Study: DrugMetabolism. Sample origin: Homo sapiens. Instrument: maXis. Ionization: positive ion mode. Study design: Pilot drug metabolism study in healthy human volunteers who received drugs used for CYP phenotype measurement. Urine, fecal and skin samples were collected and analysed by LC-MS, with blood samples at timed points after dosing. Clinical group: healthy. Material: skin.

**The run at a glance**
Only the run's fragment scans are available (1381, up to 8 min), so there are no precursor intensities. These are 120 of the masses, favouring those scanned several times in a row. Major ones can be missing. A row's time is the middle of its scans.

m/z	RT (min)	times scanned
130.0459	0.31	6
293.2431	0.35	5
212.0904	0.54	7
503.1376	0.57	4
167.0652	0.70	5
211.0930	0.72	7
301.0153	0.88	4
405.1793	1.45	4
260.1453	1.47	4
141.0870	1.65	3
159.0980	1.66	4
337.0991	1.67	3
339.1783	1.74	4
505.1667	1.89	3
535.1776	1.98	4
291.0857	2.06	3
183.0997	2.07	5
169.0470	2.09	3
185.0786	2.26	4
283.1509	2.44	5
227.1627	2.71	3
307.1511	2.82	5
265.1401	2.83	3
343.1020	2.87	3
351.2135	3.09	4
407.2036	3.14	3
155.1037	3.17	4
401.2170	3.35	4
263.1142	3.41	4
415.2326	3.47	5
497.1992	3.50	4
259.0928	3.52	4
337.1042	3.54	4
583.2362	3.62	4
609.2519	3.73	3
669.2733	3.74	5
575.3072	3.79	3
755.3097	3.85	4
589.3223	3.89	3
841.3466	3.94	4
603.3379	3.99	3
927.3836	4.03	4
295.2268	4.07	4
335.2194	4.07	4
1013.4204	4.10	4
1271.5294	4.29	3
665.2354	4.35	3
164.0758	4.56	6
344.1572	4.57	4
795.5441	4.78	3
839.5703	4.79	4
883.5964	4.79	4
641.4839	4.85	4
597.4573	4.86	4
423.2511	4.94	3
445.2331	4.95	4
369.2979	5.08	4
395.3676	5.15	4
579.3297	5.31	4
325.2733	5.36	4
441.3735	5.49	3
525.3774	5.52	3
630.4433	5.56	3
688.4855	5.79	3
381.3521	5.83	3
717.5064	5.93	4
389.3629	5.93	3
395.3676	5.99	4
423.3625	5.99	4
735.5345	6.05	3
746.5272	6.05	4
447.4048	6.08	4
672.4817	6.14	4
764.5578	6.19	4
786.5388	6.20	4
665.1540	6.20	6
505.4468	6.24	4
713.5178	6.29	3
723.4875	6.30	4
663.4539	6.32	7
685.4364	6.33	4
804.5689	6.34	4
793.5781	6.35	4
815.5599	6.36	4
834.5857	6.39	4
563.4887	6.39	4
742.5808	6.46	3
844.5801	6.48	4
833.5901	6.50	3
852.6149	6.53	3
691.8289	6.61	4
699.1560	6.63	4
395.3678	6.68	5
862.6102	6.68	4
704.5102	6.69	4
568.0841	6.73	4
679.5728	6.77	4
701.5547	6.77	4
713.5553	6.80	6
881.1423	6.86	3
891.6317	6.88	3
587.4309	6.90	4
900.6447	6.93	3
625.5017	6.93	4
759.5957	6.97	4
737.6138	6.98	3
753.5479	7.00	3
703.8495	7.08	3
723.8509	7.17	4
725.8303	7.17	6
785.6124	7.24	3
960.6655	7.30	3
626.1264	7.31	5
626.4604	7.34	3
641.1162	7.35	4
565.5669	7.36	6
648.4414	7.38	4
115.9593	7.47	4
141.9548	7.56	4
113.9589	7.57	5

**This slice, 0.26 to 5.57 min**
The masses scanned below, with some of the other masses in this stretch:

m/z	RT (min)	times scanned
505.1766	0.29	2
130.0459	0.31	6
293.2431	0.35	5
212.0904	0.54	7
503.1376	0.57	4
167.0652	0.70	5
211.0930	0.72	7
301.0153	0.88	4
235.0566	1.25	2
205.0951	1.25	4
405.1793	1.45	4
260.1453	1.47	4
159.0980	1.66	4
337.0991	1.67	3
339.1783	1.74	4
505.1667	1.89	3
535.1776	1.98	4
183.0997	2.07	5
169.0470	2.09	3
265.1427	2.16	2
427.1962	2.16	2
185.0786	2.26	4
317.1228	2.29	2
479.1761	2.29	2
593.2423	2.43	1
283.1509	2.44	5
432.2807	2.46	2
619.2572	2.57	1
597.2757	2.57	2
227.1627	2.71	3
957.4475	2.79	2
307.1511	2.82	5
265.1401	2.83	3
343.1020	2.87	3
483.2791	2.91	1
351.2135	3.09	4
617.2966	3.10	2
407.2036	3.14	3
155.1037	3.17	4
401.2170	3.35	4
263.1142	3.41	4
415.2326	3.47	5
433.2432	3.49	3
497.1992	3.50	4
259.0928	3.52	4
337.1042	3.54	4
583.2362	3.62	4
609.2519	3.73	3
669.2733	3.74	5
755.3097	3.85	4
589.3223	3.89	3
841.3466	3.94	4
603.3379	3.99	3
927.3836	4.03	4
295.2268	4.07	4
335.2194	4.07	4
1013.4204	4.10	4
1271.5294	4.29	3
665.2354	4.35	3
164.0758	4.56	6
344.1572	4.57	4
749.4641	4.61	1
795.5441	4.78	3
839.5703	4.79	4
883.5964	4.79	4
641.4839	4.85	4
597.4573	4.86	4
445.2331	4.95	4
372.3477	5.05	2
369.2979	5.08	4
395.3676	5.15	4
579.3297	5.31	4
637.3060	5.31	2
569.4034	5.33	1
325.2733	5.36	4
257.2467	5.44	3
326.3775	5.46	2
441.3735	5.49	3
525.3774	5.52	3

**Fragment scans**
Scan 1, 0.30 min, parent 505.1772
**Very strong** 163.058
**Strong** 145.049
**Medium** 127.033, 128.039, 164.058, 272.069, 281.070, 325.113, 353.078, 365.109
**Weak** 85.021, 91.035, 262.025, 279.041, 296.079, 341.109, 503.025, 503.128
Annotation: C18H33O16+; most likely C18H32O16 as [M+H]+. No structure assigned. Confidence 0.92.
Candidates for C18H32O16 [M+H]+, with the chance of each:
0.10 Melezitose, OCC1OC(OC2C(O)C(CO)OC2(CO)OC2OC(CO)C(O)C(O)C2O)C(O)C(O)C1O
0.90 something else
Peak formulas, by exact mass:
341.109 C12H21O11+
325.113 C12H21O10+
163.058 C6H11O5+
145.049 C6H9O4+

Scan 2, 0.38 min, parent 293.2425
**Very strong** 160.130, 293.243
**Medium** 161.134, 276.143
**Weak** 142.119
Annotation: Best ion formula, uncertain: C14H33N2O4+. A better scan would help confirm this. Some main peaks are unassigned, so the spectrum may be mixed.

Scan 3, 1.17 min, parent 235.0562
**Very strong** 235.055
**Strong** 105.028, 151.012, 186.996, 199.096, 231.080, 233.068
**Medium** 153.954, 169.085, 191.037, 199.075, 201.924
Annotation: Composition C10H12NaO5+; not identified further. Another ion of the same compound would help confirm this.

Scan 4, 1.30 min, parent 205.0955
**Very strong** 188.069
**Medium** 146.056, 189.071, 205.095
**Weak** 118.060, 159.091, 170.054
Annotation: Tryptophan, C11H12N2O2, [M+H]+, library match (level 2). SMILES NC(Cc1c[nH]c2ccccc12)C(=O)O Stereochemistry is not determined. Belongs to Indoles and derivatives.
Peak formulas, by exact mass:
205.095 C11H13N2O2+ precursor
188.069 C11H10NO2+
159.091 C10H11N2+ tryptophan immonium

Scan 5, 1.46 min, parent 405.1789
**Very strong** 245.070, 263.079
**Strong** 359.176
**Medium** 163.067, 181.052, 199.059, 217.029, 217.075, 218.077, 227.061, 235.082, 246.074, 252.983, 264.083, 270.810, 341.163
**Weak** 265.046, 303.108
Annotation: Best ion formula, uncertain: C24H25N2O4+. A better scan would help confirm this. Confidence 0.76.
Peak formulas, by exact mass:
359.176 C23H23N2O2+
341.163 C23H21N2O+
265.046 C16H9O4+
263.079 C16H11N2O2+
245.070 C16H9N2O+
217.075 C15H9N2+

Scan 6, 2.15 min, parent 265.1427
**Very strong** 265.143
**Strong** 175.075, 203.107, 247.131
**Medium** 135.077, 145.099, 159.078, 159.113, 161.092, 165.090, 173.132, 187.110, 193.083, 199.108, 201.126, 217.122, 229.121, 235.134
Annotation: Composition C15H21O4+; not identified further. Confidence 1.00.
Peak formulas, by exact mass:
265.143 C15H21O4+ precursor
247.131 C15H19O3+
235.134 C14H19O3+
229.121 C15H17O2+
217.122 C14H17O2+
203.107 C13H15O2+
201.126 C14H17O+
193.083 C11H13O3+
187.110 C13H15O+
175.075 C11H11O2+
173.132 C13H17+
165.090 C10H13O2+

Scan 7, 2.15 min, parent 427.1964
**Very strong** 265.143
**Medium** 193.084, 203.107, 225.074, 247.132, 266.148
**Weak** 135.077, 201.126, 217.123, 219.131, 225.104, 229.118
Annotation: C21H31O9+; most likely C21H30O9 as [M+H]+. No structure assigned. Confidence 0.94.
Peak formulas, by exact mass:
265.143 C15H21O4+
247.132 C15H19O3+
225.074 C11H13O5+
203.107 C13H15O2+
201.126 C14H17O+
193.084 C11H13O3+

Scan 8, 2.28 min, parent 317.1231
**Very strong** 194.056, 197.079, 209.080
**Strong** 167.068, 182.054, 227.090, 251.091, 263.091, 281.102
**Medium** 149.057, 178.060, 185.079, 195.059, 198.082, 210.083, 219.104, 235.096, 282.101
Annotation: Composition C14H21O8+; not identified further. May be an in-source fragment. Confidence 0.98.
Peak formulas, by exact mass:
281.102 C14H17O6+
263.091 C14H15O5+
251.091 C13H15O5+
235.096 C13H15O4+
227.090 C11H15O5+
209.080 C11H13O4+
197.079 C10H13O4+
185.079 C9H13O4+

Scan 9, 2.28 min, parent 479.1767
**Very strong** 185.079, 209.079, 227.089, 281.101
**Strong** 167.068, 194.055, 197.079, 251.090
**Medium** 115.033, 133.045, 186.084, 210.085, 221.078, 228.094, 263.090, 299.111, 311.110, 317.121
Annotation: Formula C20H30O13, ion [M+H]+. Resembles Kelampayoside A (COc1cc(OC2OC(COC3OCC(O)(CO)C3O)C(O)C(O)C2O)cc(OC)c1OC) but not peak for peak; possibly an isomer. Compound class: Organic oxygen compounds > Organooxygen compounds.
Peak formulas, by exact mass:
311.110 C15H19O7+
299.111 C14H19O7+
281.101 C14H17O6+
263.090 C14H15O5+
251.090 C13H15O5+
227.089 C11H15O5+
221.078 C12H13O4+
209.079 C11H13O4+
197.079 C10H13O4+
185.079 C9H13O4+
167.068 C9H11O3+

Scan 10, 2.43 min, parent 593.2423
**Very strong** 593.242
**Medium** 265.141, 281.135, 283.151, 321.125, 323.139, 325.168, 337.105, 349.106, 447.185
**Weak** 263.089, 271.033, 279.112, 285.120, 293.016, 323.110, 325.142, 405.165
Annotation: Mass differences fit C6H10O4 to 447.185.

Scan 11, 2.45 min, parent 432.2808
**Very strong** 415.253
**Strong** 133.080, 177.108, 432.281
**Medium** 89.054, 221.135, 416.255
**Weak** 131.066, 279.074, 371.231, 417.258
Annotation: Composition C18H42NO10+; not identified further. Another ion of the same compound would help confirm this. Confidence 0.91.
Peak formulas, by exact mass:
432.281 C18H42NO10+ precursor
415.253 C18H39O10+

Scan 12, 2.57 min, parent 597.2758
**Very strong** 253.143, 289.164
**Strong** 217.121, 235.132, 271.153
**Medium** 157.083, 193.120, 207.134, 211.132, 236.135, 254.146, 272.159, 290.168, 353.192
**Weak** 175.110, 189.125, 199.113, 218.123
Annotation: C26H45O15+; most likely C26H44O15 as [M+H]+. No structure assigned. Confidence 0.94. Likely class: Fatty Acyls.
Peak formulas, by exact mass:
353.192 C19H29O6+
289.164 C14H25O6+
271.153 C14H23O5+
253.143 C14H21O4+
235.132 C14H19O3+
217.121 C14H17O2+
211.132 C12H19O3+
193.120 C12H17O2+
189.125 C13H17O+
175.110 C12H15O+

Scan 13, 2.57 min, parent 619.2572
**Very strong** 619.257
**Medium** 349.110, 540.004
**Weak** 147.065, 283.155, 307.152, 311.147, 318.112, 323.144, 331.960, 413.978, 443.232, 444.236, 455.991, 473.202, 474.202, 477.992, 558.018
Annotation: Comes out with scan 12, and the two masses fit one molecule, C26H44O15, as [M+H]+ there and [M+Na]+ here. That would make the ion C26H44NaO15+.

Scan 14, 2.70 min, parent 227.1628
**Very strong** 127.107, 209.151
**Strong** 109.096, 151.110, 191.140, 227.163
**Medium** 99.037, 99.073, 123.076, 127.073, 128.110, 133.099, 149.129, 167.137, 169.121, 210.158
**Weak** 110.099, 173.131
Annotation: C13H23O3+; most likely C13H22O3 as [M+H]+. No structure assigned. Confidence 0.96.
Peak formulas, by exact mass:
227.163 C13H23O3+ precursor
209.151 C13H21O2+
191.140 C13H19O+
173.131 C13H17+
169.121 C10H17O2+
151.110 C10H15O+
127.073 C7H11O2+

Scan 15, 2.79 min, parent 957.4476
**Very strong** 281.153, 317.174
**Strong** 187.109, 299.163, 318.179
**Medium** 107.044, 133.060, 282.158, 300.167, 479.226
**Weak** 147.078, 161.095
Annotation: Composition C50H69O18+; not identified further. Confidence 0.94.
Peak formulas, by exact mass:
317.174 C19H25O4+
299.163 C19H23O3+
281.153 C19H21O2+

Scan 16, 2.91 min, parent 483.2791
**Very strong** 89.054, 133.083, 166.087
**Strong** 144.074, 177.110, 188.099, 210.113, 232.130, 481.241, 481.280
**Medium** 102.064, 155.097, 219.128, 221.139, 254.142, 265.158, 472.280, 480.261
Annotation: Low-mass fragments fit 102.064 C3H8N3O+.

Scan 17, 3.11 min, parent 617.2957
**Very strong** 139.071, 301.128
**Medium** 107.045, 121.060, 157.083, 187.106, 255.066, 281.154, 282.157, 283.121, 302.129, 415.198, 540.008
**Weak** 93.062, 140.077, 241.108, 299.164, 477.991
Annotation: Best ion formula, uncertain: C33H45O11+. A better scan would help confirm this. Some main peaks are unassigned, so the spectrum may be mixed.

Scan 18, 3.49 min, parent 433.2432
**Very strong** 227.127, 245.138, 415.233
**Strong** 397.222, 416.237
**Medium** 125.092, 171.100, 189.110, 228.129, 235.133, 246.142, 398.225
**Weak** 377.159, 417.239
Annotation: Best ion formula, uncertain: C21H37O9+.
Peak formulas, by exact mass:
415.233 C21H35O8+
397.222 C21H33O7+
245.138 C12H21O5+
235.133 C14H19O3+
227.127 C12H19O4+
189.110 C9H17O4+
171.100 C9H15O3+

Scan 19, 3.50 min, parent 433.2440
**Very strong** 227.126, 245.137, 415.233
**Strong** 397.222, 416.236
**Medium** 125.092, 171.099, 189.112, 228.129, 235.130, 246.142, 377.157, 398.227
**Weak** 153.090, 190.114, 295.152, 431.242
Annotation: Best ion formula, uncertain: C21H37O9+.
Peak formulas, by exact mass:
415.233 C21H35O8+
397.222 C21H33O7+
245.137 C12H21O5+
235.130 C14H19O3+
227.126 C12H19O4+
189.112 C9H17O4+
171.099 C9H15O3+

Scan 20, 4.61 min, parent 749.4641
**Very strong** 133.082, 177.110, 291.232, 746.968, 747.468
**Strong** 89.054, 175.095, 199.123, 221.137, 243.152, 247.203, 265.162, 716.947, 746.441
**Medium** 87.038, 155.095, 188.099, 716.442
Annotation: Unknown.

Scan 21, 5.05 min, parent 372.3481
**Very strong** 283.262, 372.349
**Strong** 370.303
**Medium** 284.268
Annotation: [M]+ of C22H46NO3; a weak lead is 2-hexadecanoyloxyethyl-(2-hydroxyethyl)-dimethylazanium, CCCCCCCCCCCCCCCC(=O)OCC[N+](C)(C)CCO or something close to it. Confidence 0.61. Likely class: Organonitrogen compounds.
Peak formulas, by exact mass:
372.349 C22H46NO3+ precursor
283.262 C18H35O2+

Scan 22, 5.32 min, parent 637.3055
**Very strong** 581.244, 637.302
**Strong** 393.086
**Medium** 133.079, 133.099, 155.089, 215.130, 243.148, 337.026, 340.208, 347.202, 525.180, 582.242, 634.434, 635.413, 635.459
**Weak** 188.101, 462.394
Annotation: Mass differences fit C4H8 to 581.244.

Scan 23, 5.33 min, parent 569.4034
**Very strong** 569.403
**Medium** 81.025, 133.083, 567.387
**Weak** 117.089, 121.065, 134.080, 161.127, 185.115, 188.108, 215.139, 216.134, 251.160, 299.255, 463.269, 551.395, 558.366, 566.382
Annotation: Mass differences fit H2O to 551.395. Low-mass fragments fit 134.080 C5H12NO3+.

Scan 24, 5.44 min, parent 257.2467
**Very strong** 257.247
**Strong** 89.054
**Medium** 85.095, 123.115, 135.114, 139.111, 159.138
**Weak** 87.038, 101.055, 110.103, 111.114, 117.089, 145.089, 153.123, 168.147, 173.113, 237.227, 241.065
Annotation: Composition C16H33O2+; not identified further. A better scan would help confirm this.

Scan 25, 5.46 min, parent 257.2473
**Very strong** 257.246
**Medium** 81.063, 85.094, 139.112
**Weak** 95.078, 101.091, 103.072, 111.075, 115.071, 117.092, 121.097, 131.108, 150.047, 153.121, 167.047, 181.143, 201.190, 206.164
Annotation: Best ion formula, uncertain: C16H33O2+.

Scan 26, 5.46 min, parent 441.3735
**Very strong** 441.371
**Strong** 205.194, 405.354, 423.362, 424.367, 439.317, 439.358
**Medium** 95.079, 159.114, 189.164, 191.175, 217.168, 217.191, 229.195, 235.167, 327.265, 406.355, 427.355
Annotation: Best ion formula, uncertain: C30H49O2+.

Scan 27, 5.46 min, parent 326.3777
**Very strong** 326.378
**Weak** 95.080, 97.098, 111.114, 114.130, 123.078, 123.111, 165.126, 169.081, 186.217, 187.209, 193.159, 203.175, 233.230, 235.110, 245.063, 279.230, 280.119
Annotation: Best ion formula, uncertain: C22H48N+. A better scan would help confirm this.

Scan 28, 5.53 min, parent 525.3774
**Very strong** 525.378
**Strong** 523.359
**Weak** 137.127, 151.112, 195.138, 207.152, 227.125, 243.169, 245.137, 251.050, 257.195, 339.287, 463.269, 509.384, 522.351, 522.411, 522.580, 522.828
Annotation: Best ion formula, uncertain: C28H54NaO7+. A better scan would help confirm this.

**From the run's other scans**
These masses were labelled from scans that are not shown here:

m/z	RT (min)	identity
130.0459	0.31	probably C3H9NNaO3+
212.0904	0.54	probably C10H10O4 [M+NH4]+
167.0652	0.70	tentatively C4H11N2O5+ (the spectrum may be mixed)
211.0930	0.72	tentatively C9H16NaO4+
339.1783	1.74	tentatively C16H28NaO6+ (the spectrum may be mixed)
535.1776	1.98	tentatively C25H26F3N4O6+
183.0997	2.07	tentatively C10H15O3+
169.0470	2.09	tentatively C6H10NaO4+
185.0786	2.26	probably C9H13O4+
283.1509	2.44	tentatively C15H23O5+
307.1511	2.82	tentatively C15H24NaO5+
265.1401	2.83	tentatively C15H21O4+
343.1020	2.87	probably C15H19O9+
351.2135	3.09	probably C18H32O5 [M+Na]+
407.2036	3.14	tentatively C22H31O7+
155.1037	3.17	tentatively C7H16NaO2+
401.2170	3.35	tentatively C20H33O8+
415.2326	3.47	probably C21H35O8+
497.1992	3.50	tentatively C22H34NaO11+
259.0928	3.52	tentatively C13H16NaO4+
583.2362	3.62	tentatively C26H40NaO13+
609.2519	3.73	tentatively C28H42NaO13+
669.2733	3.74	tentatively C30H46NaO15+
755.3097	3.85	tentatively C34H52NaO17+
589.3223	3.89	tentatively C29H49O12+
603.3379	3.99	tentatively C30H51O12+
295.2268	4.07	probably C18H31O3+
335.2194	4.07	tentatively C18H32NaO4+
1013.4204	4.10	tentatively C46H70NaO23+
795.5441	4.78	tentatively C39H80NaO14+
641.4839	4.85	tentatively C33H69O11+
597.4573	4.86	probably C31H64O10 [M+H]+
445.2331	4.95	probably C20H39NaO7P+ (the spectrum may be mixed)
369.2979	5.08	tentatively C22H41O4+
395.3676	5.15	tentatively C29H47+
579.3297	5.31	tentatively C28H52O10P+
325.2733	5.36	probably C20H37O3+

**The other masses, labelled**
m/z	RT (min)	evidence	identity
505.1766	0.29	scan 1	probably C18H32O16 [M+H]+
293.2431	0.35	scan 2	tentatively C14H33N2O4+ (the spectrum may be mixed)
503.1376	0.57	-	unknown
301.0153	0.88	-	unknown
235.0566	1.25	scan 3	probably C10H12NaO5+
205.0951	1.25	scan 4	putatively Tryptophan, C11H12N2O2 [M+H]+
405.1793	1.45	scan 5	tentatively C24H25N2O4+
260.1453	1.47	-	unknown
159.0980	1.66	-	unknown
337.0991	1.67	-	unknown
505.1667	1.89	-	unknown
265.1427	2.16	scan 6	C15H21O4+
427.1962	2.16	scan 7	probably C21H30O9 [M+H]+
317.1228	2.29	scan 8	C14H21O8+
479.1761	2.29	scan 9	tentatively Kelampayoside A or an isomer, C20H30O13 [M+H]+
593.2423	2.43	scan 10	unknown
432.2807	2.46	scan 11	probably C18H42NO10+
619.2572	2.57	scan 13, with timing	probably [M+Na]+ of the molecule that gives 597.2757 (C26H44O15)
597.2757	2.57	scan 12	probably C26H44O15 [M+H]+
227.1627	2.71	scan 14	probably C13H22O3 [M+H]+
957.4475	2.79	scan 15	C50H69O18+
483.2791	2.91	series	likely a PEG-type polymer or detergent, in a series 44.026 Da apart in neutral mass
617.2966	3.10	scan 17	tentatively C33H45O11+ (the spectrum may be mixed)
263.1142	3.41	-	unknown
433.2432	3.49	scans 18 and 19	tentatively C21H37O9+
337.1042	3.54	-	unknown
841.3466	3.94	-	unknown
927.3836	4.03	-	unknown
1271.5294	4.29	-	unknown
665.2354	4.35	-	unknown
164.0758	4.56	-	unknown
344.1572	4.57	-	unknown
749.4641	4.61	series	likely a PEG-type polymer or detergent, in a series 44.026 Da apart in neutral mass
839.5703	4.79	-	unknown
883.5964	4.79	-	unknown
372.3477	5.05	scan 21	tentatively 2-hexadecanoyloxyethyl-(2-hydroxyethyl)-dimethylazanium or an isomer, C22H46NO3 [M]+
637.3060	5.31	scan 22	unknown
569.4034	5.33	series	likely a PEG-type polymer or detergent, in a series 44.026 Da apart in neutral mass
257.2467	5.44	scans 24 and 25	probably C16H33O2+
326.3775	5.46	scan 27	tentatively C22H48N+
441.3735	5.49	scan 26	tentatively C30H49O2+
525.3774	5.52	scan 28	tentatively C28H54NaO7+, in a PEG-type series, so probably a contaminant

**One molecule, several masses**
- At 2.57 min, 2 masses probably come from one molecule, C26H44O15: 597.2757 [M+H]+ and 619.2572 [M+Na]+.